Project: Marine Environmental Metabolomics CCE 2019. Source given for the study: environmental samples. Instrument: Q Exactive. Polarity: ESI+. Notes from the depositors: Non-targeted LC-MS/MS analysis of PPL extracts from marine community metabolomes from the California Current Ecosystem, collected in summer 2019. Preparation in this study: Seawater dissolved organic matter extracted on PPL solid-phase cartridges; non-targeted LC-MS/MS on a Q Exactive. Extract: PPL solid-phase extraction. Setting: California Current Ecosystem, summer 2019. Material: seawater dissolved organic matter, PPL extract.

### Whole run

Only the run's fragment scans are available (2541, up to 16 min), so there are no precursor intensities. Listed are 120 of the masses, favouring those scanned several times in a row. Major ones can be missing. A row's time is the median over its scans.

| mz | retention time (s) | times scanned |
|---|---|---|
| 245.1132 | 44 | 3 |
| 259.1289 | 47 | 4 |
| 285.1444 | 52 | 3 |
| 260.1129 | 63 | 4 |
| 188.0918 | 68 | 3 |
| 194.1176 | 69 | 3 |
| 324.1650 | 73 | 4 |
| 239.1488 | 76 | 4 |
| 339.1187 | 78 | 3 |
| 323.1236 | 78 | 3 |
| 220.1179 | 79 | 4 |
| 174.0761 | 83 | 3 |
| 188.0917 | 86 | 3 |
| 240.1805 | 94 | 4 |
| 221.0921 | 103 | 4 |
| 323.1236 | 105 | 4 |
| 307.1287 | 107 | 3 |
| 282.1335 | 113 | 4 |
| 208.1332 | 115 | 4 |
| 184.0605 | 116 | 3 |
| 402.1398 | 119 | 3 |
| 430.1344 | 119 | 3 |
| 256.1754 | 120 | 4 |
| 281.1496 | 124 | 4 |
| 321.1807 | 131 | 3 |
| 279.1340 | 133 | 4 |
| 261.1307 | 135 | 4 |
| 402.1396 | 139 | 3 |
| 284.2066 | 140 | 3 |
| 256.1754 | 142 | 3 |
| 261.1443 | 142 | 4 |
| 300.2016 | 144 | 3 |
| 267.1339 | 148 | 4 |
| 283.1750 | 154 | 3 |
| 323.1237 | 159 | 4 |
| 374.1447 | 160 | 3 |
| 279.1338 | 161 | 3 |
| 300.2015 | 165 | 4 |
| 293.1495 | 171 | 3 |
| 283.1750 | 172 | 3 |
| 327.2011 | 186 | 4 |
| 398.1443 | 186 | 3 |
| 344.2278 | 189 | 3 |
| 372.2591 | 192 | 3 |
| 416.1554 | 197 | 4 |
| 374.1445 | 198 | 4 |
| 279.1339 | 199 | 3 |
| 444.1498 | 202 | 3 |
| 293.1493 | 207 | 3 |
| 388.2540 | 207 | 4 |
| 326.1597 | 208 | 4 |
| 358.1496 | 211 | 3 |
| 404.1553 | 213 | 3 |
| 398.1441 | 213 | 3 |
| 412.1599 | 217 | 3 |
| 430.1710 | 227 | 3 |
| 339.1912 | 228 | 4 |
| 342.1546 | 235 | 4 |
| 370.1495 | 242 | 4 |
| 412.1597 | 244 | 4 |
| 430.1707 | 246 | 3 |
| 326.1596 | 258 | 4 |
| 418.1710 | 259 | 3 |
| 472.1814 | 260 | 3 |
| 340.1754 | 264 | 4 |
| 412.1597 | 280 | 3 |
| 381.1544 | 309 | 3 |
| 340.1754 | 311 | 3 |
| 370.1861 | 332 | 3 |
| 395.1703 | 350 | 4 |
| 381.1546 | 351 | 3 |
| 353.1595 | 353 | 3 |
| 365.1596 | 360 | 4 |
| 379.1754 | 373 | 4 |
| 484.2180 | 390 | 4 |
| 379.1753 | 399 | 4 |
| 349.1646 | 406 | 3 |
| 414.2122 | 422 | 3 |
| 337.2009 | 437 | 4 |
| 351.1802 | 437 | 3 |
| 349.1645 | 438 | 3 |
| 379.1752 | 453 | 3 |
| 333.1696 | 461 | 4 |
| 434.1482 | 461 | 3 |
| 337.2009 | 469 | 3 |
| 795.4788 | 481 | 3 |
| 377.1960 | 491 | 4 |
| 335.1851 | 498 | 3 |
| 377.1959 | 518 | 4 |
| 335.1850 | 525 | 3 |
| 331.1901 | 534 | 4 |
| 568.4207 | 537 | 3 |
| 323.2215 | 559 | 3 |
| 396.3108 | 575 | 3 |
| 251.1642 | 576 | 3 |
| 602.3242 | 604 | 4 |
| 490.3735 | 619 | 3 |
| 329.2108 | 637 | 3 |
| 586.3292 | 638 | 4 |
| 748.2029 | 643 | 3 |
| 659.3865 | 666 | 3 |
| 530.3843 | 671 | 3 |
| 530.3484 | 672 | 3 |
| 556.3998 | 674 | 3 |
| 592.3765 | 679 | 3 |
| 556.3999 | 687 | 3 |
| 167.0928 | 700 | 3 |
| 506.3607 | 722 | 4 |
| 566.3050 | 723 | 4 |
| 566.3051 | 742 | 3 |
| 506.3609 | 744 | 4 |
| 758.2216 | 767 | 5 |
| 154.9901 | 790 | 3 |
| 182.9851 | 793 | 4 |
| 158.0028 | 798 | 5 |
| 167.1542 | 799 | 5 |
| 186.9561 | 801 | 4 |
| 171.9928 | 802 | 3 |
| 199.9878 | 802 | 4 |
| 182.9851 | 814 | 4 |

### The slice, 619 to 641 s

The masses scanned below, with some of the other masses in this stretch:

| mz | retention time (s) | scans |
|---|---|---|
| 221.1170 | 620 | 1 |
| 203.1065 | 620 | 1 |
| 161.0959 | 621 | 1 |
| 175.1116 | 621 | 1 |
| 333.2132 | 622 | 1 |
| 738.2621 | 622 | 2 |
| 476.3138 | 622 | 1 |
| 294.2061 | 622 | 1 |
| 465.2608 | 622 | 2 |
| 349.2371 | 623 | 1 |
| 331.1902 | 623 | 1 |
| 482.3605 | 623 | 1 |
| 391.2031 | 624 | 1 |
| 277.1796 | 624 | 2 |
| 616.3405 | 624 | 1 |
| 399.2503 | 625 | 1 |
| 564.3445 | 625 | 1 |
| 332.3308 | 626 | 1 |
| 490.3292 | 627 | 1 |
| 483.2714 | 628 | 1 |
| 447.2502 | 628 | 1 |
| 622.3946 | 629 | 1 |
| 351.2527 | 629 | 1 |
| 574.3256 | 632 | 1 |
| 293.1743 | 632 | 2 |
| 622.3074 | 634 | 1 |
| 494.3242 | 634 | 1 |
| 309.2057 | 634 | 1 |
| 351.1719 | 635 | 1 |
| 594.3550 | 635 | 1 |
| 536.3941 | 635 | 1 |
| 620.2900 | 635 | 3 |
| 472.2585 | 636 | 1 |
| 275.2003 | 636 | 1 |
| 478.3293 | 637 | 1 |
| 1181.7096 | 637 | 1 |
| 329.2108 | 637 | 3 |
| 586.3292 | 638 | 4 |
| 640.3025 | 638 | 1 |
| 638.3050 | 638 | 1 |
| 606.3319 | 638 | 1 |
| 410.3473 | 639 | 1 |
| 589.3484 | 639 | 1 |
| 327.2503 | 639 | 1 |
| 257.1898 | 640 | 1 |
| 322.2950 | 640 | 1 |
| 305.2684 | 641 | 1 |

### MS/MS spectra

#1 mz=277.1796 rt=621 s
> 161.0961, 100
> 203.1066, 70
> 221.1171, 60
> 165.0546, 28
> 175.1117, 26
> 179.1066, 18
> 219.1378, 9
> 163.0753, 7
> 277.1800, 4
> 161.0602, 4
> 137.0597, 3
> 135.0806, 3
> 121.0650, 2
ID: The ion is C17H25O3+.
Possible structures for C17H24O3 [M+H]+ (probability): CC(C)(C)C1=CC(=CC(=O)CO)C=C(C(C)(C)C)C1=O, p=0.10 | something else, p=0.90
Annotated peaks: m/z 161.0961 C11H13O+ | m/z 163.0753 C10H11O2+ | m/z 165.0546 C9H9O3+ | m/z 175.1117 C12H15O+ | m/z 179.1066 C11H15O2+ | m/z 203.1066 C13H15O2+ | m/z 219.1378 C14H19O2+ | m/z 221.1171 C13H17O3+ | m/z 277.1800 C17H25O3+ (precursor)

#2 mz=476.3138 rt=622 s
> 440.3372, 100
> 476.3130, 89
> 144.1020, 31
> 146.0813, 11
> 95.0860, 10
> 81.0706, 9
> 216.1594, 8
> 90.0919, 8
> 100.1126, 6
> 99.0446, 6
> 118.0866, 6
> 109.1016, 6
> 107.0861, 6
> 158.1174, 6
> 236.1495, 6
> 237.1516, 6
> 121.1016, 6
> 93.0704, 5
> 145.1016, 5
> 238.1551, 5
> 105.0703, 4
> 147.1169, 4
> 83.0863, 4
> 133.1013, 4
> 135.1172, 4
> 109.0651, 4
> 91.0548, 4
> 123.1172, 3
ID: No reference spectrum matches. No formula scored well. Mass differences fit HCl to 440.3372. By mass alone: 146.0813 C6H12NO3+, 144.1020 C7H14NO2+, 121.1016 C9H13+, 118.0866 C5H12NO2+, 109.1016 C8H13+, 107.0861 C8H11+, 100.1126 C6H14N+, 99.0446 C5H7O2+, 95.0860 C7H11+, 93.0704 C7H9+, 90.0919 C4H12NO+.

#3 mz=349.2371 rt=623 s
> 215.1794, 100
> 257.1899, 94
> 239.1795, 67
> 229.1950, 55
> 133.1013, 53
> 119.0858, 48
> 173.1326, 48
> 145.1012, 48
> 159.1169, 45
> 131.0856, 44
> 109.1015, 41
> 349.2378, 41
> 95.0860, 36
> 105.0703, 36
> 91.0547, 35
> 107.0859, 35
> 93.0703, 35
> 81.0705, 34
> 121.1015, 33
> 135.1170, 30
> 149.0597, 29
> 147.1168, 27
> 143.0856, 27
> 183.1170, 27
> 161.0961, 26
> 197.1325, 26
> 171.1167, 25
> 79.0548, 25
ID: The ion is C21H33O4+.
Annotated peaks: m/z 79.0548 C6H7+ | m/z 81.0705 C6H9+ | m/z 91.0547 C7H7+ | m/z 93.0703 C7H9+ | m/z 95.0860 C7H11+ | m/z 105.0703 C8H9+ | m/z 107.0859 C8H11+ | m/z 109.1015 C8H13+ | m/z 119.0858 C9H11+ | m/z 121.1015 C9H13+ | m/z 131.0856 C10H11+ | m/z 133.1013 C10H13+ | m/z 135.1170 C10H15+ | m/z 143.0856 C11H11+ | m/z 147.1168 C11H15+ | m/z 149.0597 C9H9O2+ | m/z 159.1169 C12H15+ | m/z 161.0961 C11H13O+ | m/z 171.1167 C13H15+ | m/z 173.1326 C13H17+ | m/z 183.1170 C14H15+ | m/z 215.1794 C16H23+ | m/z 229.1950 C17H25+ | m/z 239.1795 C18H23+ | m/z 257.1899 C18H25O+ | m/z 349.2378 C21H33O4+ (precursor)

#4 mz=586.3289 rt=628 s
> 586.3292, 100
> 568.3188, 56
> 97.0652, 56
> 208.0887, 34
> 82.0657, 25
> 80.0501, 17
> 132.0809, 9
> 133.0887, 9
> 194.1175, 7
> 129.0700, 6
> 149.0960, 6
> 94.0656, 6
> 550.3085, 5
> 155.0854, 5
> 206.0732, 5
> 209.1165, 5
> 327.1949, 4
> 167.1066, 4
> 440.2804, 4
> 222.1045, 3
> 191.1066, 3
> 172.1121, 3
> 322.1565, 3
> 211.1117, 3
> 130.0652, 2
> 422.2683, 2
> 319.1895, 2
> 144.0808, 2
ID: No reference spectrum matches. No formula scored well. Mass differences fit H2O to 568.3188. By mass alone: 172.1121 C12H14N+, 132.0809 C9H10N+, 129.0700 C10H9+, 97.0652 C6H9O+, 94.0656 C6H8N+, 82.0657 C5H8N+, 80.0501 C5H6N+.

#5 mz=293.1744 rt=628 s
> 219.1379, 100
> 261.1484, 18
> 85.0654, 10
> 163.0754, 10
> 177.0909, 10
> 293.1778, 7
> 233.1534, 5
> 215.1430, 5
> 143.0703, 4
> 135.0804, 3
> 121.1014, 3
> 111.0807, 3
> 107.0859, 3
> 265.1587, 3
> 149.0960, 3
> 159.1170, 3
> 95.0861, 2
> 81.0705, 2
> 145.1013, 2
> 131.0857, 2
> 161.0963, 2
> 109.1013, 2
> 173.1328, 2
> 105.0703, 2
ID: The ion is C17H25O4+.
Annotated peaks: m/z 85.0654 C5H9O+ | m/z 163.0754 C10H11O2+ | m/z 177.0909 C11H13O2+ | m/z 215.1430 C15H19O+ | m/z 219.1379 C14H19O2+ | m/z 233.1534 C15H21O2+ | m/z 261.1484 C16H21O3+ | m/z 293.1778 C17H25O4+ (precursor)

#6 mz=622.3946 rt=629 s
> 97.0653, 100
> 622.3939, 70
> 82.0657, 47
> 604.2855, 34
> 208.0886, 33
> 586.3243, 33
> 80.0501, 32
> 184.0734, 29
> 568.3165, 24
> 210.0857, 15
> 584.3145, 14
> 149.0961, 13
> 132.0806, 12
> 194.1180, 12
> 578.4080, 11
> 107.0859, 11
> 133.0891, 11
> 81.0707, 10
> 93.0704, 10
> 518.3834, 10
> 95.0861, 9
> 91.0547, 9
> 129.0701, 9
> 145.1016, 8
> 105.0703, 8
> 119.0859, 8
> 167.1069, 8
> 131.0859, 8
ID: Ion formula probably C34H56NO9+. This scan alone may not settle the call.
Annotated peaks: m/z 80.0501 C5H6N+ | m/z 81.0707 C6H9+ | m/z 82.0657 C5H8N+ | m/z 91.0547 C7H7+ | m/z 93.0704 C7H9+ | m/z 95.0861 C7H11+ | m/z 97.0653 C6H9O+ | m/z 105.0703 C8H9+ | m/z 107.0859 C8H11+ | m/z 119.0859 C9H11+ | m/z 129.0701 C10H9+ | m/z 131.0859 C10H11+ | m/z 132.0806 C9H10N+ | m/z 133.0891 C9H11N+• | m/z 149.0961 C10H13O+ | m/z 167.1069 C10H15O2+ | m/z 194.1180 C11H16NO2+ | m/z 208.0886 C15H12O+• | m/z 578.4080 C33H56NO7+ | m/z 622.3939 C34H56NO9+ (precursor)

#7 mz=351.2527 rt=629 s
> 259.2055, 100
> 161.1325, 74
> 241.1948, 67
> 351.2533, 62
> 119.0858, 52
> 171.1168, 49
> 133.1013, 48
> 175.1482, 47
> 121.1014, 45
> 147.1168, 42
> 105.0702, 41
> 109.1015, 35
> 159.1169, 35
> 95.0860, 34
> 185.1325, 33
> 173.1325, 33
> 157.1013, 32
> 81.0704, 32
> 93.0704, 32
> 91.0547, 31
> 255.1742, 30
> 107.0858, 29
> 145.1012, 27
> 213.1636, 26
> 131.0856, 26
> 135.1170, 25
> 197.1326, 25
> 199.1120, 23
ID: Probably MG 18:4, C21H34O4, as [M+H]+.
Annotated peaks: m/z 81.0704 C6H9+ | m/z 91.0547 C7H7+ | m/z 93.0704 C7H9+ | m/z 95.0860 C7H11+ | m/z 105.0702 C8H9+ | m/z 107.0858 C8H11+ | m/z 109.1015 C8H13+ | m/z 119.0858 C9H11+ | m/z 121.1014 C9H13+ | m/z 131.0856 C10H11+ | m/z 133.1013 C10H13+ | m/z 135.1170 C10H15+ | m/z 147.1168 C11H15+ | m/z 157.1013 C12H13+ | m/z 159.1169 C12H15+ | m/z 161.1325 C12H17+ | m/z 171.1168 C13H15+ | m/z 173.1325 C13H17+ | m/z 175.1482 C13H19+ | m/z 185.1325 C14H17+ | m/z 241.1948 C18H25+ | m/z 255.1742 C18H23O+ | m/z 259.2055 C18H27O+ | m/z 351.2533 C21H35O4+ (precursor)

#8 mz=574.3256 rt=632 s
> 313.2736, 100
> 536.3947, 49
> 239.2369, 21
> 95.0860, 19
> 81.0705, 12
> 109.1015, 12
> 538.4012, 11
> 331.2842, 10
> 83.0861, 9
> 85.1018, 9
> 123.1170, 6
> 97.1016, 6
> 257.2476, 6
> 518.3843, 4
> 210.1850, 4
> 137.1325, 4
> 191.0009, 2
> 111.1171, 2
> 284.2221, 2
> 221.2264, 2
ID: Tentatively the lipid SQMG 16:0 (C25H48O11S, [M+NH4]+).
Annotated peaks: m/z 81.0705 C6H9+ | m/z 83.0861 C6H11+ | m/z 85.1018 C6H13+ | m/z 95.0860 C7H11+ | m/z 97.1016 C7H13+ | m/z 109.1015 C8H13+ | m/z 123.1170 C9H15+ | m/z 239.2369 C16H31O+ | m/z 257.2476 C16H33O2+ | m/z 313.2736 C19H37O3+

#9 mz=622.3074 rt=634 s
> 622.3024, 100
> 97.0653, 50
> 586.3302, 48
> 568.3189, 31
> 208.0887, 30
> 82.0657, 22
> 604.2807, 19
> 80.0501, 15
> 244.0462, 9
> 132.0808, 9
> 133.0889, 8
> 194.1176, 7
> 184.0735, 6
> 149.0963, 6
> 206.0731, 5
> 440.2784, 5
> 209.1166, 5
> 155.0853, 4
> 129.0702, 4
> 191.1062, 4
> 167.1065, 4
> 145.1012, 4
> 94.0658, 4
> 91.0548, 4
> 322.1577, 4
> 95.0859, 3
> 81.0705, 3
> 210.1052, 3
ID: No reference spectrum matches. No formula scored well. By mass alone: 149.0963 C10H13O+, 132.0808 C9H10N+, 129.0702 C10H9+, 97.0653 C6H9O+, 95.0859 C7H11+, 94.0658 C6H8N+, 91.0548 C7H7+, 82.0657 C5H8N+, 81.0705 C6H9+, 80.0501 C5H6N+.

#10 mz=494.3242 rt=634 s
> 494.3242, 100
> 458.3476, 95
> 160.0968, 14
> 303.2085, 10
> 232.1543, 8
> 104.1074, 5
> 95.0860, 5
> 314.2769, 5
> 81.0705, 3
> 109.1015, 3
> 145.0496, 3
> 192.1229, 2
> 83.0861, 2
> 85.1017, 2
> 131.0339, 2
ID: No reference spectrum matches. No formula scored well. By mass alone: 160.0968 C7H14NO3+, 104.1074 C5H14NO+, 95.0860 C7H11+.

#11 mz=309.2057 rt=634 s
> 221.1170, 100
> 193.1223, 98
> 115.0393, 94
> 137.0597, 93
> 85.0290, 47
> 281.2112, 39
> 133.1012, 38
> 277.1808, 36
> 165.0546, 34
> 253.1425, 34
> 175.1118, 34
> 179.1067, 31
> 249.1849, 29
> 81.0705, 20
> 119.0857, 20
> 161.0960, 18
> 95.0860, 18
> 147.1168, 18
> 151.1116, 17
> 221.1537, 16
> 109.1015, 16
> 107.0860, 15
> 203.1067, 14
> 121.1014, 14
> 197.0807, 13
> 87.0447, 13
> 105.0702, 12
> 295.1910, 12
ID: The ion is C18H29O4+.
Annotated peaks: m/z 81.0705 C6H9+ | m/z 85.0290 C4H5O2+ | m/z 87.0447 C4H7O2+ | m/z 95.0860 C7H11+ | m/z 105.0702 C8H9+ | m/z 107.0860 C8H11+ | m/z 109.1015 C8H13+ | m/z 115.0393 C5H7O3+ | m/z 119.0857 C9H11+ | m/z 121.1014 C9H13+ | m/z 133.1012 C10H13+ | m/z 137.0597 C8H9O2+ | m/z 147.1168 C11H15+ | m/z 151.1116 C10H15O+ | m/z 161.0960 C11H13O+ | m/z 165.0546 C9H9O3+ | m/z 175.1118 C12H15O+ | m/z 179.1067 C11H15O2+ | m/z 193.1223 C12H17O2+ | m/z 197.0807 C10H13O4+ | m/z 221.1170 C13H17O3+ | m/z 221.1537 C14H21O2+ | m/z 249.1849 C16H25O2+ | m/z 277.1808 C17H25O3+ | m/z 281.2112 C17H29O3+ | m/z 295.1910 C17H27O4+

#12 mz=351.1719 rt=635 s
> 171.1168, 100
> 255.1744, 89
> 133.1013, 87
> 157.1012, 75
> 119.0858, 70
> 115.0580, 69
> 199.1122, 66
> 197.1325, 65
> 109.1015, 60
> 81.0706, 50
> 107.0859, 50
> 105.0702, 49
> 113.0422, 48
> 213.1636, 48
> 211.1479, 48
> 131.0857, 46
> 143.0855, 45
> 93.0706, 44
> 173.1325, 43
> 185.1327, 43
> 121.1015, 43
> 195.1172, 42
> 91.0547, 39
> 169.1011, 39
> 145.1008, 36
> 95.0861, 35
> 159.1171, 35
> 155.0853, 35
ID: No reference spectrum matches. Candidate ion formulas, none certain: C19H28O4P+, score 0.19. By mass alone: 173.1325 C13H17+, 171.1168 C13H15+, 159.1171 C12H15+, 157.1012 C12H13+, 143.0855 C11H11+, 133.1013 C10H13+, 131.0857 C10H11+, 121.1015 C9H13+, 119.0858 C9H11+, 109.1015 C8H13+, 107.0859 C8H11+, 105.0702 C8H9+, 95.0861 C7H11+, 93.0706 C7H9+, 91.0547 C7H7+. Possible markers: 91.0547 (benzyl or tropylium).

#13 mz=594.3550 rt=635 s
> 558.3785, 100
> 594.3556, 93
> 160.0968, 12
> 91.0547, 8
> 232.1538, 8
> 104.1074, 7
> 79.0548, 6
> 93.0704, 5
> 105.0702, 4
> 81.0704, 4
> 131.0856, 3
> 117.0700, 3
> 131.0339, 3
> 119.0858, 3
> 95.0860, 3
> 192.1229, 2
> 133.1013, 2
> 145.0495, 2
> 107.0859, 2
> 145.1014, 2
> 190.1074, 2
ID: Ion formula probably C34H53KNO5+. Another ion of the same compound would help confirm this.

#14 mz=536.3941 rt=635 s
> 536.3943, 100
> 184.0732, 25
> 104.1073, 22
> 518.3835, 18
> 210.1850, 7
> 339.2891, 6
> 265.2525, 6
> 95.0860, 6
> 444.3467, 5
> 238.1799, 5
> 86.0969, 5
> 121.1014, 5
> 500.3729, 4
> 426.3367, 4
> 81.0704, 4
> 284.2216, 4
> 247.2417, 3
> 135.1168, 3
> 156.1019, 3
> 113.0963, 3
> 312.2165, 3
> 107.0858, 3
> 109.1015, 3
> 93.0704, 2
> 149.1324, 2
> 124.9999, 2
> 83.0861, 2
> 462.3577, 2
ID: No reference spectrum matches. No formula scored well. By mass alone: 156.1019 C8H14NO2+, 149.1324 C11H17+, 135.1168 C10H15+, 121.1014 C9H13+, 113.0963 C7H13O+, 109.1015 C8H13+, 107.0858 C8H11+, 104.1073 C5H14NO+, 95.0860 C7H11+, 93.0704 C7H9+, 86.0969 C5H12N+, 83.0861 C6H11+, 81.0704 C6H9+. Possible markers: 104.1073 (choline).

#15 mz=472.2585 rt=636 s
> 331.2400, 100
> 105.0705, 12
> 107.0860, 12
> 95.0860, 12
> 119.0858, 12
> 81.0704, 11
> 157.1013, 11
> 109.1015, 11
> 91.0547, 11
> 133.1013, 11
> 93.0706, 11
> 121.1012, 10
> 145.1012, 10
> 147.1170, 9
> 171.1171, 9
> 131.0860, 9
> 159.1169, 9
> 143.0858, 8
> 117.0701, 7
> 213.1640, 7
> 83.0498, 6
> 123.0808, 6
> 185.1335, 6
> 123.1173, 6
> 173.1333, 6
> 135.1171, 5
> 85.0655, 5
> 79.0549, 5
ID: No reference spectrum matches. Candidate ion formulas, none certain: C20H44NO7P2+, score 0.49. Mass differences fit C2H8NO4P to 331.2400. By mass alone: 173.1333 C13H17+, 171.1171 C13H15+, 159.1169 C12H15+, 157.1013 C12H13+, 147.1170 C11H15+, 143.0858 C11H11+, 135.1171 C10H15+, 133.1013 C10H13+, 131.0860 C10H11+, 123.1173 C9H15+, 123.0808 C8H11O+, 121.1012 C9H13+, 119.0858 C9H11+, 117.0701 C9H9+, 109.1015 C8H13+, 107.0860 C8H11+, 105.0705 C8H9+, 95.0860 C7H11+, 93.0706 C7H9+, 91.0547 C7H7+, 85.0655 C5H9O+, 83.0498 C5H7O+, 81.0704 C6H9+, 79.0549 C6H7+.

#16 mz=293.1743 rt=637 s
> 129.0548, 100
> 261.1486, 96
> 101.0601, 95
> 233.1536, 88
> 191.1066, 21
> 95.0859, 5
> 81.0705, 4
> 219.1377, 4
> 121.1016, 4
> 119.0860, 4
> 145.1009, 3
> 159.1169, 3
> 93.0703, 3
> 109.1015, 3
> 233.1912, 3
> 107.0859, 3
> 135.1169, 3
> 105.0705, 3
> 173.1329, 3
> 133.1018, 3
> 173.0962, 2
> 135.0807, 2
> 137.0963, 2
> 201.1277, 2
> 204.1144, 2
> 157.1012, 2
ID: Ion C17H25O4+, likely [M+H]+ of C17H24O4; structure open.
Possible structures for C17H24O4 [M+H]+ (probability): COC(=O)CCCC(=O)c1cc(C(C)C)c(OC)cc1C, p=0.11 | methyl 5-(4-ethoxy-2,3,6-trimethylphenyl)-5-oxopentanoate, CCOc1cc(C)c(C(=O)CCCC(=O)OC)c(C)c1C, p=0.06 | something else, p=0.83
Annotated peaks: m/z 81.0705 C6H9+ | m/z 95.0859 C7H11+ | m/z 101.0601 C5H9O2+ | m/z 129.0548 C6H9O3+ | m/z 191.1066 C12H15O2+ | m/z 219.1377 C14H19O2+ | m/z 233.1536 C15H21O2+ | m/z 261.1486 C16H21O3+

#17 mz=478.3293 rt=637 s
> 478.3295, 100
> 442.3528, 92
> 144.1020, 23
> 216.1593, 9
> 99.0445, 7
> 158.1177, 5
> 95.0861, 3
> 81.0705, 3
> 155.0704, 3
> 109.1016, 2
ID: Ion formula probably C24H49NO6P+. This spectrum alone may not be enough to confirm it.

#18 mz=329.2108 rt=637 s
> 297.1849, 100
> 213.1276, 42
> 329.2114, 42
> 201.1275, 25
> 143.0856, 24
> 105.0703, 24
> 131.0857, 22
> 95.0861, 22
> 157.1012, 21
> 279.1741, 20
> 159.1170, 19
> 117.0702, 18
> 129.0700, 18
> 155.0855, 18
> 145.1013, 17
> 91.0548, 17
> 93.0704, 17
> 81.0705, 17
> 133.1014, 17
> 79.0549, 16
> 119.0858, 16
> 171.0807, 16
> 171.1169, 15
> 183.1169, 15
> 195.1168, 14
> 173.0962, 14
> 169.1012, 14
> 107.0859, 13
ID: The ion is C21H29O3+.
Annotated peaks: m/z 79.0549 C6H7+ | m/z 81.0705 C6H9+ | m/z 91.0548 C7H7+ | m/z 93.0704 C7H9+ | m/z 95.0861 C7H11+ | m/z 105.0703 C8H9+ | m/z 107.0859 C8H11+ | m/z 117.0702 C9H9+ | m/z 119.0858 C9H11+ | m/z 129.0700 C10H9+ | m/z 131.0857 C10H11+ | m/z 133.1014 C10H13+ | m/z 143.0856 C11H11+ | m/z 155.0855 C12H11+ | m/z 157.1012 C12H13+ | m/z 159.1170 C12H15+ | m/z 169.1012 C13H13+ | m/z 171.0807 C12H11O+ | m/z 171.1169 C13H15+ | m/z 173.0962 C12H13O+ | m/z 183.1169 C14H15+ | m/z 195.1168 C15H15+ | m/z 201.1275 C14H17O+ | m/z 213.1276 C15H17O+ | m/z 297.1849 C20H25O2+ | m/z 329.2114 C21H29O3+ (precursor)

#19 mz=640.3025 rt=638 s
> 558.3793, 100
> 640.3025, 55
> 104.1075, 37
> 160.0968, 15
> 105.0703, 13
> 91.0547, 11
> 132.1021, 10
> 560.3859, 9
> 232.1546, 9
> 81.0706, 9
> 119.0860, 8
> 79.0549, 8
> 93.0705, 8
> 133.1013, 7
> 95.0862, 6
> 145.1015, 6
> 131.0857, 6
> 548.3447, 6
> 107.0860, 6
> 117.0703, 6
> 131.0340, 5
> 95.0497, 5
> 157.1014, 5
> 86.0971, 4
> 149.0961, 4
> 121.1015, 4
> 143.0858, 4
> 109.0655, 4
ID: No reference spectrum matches. No formula scored well. By mass alone: 160.0968 C7H14NO3+, 133.1013 C10H13+, 132.1021 C6H14NO2+, 131.0857 C10H11+, 131.0340 C5H7O4+, 119.0860 C9H11+, 117.0703 C9H9+, 107.0860 C8H11+, 105.0703 C8H9+, 104.1075 C5H14NO+, 95.0862 C7H11+, 95.0497 C6H7O+, 93.0705 C7H9+, 91.0547 C7H7+, 81.0706 C6H9+, 79.0549 C6H7+. Possible markers: 104.1075 (choline).

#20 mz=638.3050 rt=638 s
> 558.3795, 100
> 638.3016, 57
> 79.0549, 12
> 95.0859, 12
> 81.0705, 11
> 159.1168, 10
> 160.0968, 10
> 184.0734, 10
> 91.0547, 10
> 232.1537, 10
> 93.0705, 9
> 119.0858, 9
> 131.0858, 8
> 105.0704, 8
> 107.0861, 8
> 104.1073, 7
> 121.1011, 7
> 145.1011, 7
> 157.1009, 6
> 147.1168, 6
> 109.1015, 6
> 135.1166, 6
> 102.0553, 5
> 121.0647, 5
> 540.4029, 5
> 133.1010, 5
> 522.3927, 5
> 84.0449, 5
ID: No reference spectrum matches. No formula scored well. By mass alone: 160.0968 C7H14NO3+, 159.1168 C12H15+, 147.1168 C11H15+, 131.0858 C10H11+, 121.1011 C9H13+, 121.0647 C8H9O+, 119.0858 C9H11+, 109.1015 C8H13+, 107.0861 C8H11+, 105.0704 C8H9+, 104.1073 C5H14NO+, 102.0553 C4H8NO2+, 95.0859 C7H11+, 93.0705 C7H9+, 91.0547 C7H7+, 84.0449 C4H6NO+, 81.0705 C6H9+, 79.0549 C6H7+.

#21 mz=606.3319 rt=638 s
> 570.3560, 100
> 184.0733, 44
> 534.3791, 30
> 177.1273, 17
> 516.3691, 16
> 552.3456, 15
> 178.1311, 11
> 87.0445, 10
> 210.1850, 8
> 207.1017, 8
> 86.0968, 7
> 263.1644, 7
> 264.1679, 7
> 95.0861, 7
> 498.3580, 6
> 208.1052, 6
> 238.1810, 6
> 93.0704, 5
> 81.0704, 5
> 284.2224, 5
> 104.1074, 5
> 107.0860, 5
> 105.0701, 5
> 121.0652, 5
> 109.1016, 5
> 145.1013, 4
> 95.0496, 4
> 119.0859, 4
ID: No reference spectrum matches. No formula scored well. Mass differences fit HCl to 570.3560. By mass alone: 107.0860 C8H11+, 104.1074 C5H14NO+, 95.0861 C7H11+, 93.0704 C7H9+, 87.0445 C4H7O2+, 86.0968 C5H12N+, 81.0704 C6H9+.

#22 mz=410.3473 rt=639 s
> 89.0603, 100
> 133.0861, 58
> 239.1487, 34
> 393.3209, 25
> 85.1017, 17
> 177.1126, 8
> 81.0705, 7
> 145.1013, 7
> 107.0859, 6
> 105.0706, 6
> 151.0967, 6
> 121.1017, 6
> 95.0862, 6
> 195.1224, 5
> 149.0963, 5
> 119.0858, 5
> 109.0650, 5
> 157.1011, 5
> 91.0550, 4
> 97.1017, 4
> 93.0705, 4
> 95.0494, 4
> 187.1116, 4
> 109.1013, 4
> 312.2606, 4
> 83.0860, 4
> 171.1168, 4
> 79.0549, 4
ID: [M+NH4]+ of C21H44O6; a weak lead is 2-[2-[2-[2-(2-undecoxyethoxy)ethoxy]ethoxy]ethoxy]ethanol, CCCCCCCCCCCOCCOCCOCCOCCOCCO or something close to it. Class: Organooxygen compounds.
Annotated peaks: m/z 81.0705 C6H9+ | m/z 85.1017 C6H13+ | m/z 91.0550 C7H7+ | m/z 93.0705 C7H9+ | m/z 95.0494 C6H7O+ | m/z 95.0862 C7H11+ | m/z 97.1017 C7H13+ | m/z 105.0706 C8H9+ | m/z 107.0859 C8H11+ | m/z 109.0650 C7H9O+ | m/z 119.0858 C9H11+ | m/z 121.1017 C9H13+ | m/z 149.0963 C10H13O+ | m/z 151.0967 C6H15O4+ | m/z 157.1011 C12H13+ | m/z 195.1224 C8H19O5+ | m/z 239.1487 C10H23O6+

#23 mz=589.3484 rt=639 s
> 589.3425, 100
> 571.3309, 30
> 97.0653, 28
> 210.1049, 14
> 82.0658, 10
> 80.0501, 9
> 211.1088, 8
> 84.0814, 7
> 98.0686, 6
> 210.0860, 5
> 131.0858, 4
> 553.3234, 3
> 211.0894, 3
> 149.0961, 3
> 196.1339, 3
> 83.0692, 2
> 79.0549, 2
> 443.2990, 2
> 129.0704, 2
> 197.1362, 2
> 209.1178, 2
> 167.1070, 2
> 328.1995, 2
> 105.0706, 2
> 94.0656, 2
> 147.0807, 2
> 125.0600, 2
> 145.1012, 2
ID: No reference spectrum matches. No formula scored well. By mass alone: 167.1070 C10H15O2+, 149.0961 C10H13O+, 131.0858 C10H11+, 129.0704 C10H9+, 125.0600 C7H9O2+, 105.0706 C8H9+, 97.0653 C6H9O+, 94.0656 C6H8N+, 84.0814 C5H10N+, 82.0658 C5H8N+, 80.0501 C5H6N+. Possible markers: 84.0814 (lysine or pipecolate immonium).

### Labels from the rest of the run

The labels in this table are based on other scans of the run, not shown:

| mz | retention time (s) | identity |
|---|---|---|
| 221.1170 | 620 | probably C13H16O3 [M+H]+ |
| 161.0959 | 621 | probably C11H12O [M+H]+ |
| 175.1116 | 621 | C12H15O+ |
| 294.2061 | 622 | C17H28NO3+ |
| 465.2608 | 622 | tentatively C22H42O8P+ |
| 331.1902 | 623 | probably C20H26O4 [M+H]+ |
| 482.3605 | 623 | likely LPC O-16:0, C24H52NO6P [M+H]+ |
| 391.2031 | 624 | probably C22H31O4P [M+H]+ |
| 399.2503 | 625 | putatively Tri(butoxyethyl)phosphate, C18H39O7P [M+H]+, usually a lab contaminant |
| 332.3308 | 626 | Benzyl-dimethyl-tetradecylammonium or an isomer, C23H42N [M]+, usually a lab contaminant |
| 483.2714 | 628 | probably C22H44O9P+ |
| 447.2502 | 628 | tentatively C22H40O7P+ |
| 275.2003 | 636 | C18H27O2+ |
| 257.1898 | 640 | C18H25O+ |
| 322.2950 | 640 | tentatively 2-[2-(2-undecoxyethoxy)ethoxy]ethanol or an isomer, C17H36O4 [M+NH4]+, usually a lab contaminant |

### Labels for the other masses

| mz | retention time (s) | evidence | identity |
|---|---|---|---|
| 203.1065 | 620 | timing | probably [M+H-H2O]+ of the molecule that gives 221.1170 (C13H16O3) |
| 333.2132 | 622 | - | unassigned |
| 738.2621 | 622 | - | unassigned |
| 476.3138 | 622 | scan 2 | unassigned |
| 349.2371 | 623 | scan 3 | C21H33O4+ |
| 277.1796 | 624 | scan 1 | C17H25O3+ |
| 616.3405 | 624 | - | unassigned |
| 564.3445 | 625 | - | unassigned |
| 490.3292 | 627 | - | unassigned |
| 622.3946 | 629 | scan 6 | tentatively C34H56NO9+ |
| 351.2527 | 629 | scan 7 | likely MG 18:4, C21H34O4 [M+H]+ |
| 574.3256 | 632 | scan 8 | tentatively SQMG 16:0, C25H48O11S [M+NH4]+ |
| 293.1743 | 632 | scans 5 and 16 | probably C17H24O4 [M+H]+ |
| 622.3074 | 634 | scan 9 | unassigned |
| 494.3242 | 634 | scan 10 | unassigned |
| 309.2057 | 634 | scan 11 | C18H29O4+ |
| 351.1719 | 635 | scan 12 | unassigned |
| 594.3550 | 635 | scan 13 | tentatively C34H53KNO5+ |
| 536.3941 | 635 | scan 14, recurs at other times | unassigned (perhaps background, or a peak's tail) |
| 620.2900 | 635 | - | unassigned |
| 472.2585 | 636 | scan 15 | unassigned |
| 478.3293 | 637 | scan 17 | tentatively C24H49NO6P+ |
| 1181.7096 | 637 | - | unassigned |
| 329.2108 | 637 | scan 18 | C21H29O3+ |
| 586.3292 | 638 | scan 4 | unassigned |
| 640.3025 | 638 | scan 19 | unassigned |
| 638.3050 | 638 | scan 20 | unassigned |
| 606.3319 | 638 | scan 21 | unassigned |
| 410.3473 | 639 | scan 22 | tentatively 2-[2-[2-[2-(2-undecoxyethoxy)ethoxy]ethoxy]ethoxy]ethanol or an isomer, C21H44O6 [M+NH4]+, usually a lab contaminant |
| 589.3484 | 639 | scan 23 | unassigned |
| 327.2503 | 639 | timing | probably [M+Na]+ of the molecule that gives 322.2950 (tentatively 2-[2-(2-undecoxyethoxy)ethoxy]ethanol or an isomer), usually a lab contaminant |
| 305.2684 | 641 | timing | probably [M+H]+ of the molecule that gives 322.2950 (tentatively 2-[2-(2-undecoxyethoxy)ethoxy]ethanol or an isomer), usually a lab contaminant |

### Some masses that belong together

- At 620 s, 2 masses probably come from one molecule, C13H16O3: 221.1170 [M+H]+ and 203.1065 [M+H-H2O]+.
- At 640 s, 3 masses probably come from one molecule, tentatively 2-[2-(2-undecoxyethoxy)ethoxy]ethanol or an isomer (C17H36O4), usually a lab contaminant: 322.2950 [M+NH4]+, 305.2684 [M+H]+ and 327.2503 [M+Na]+.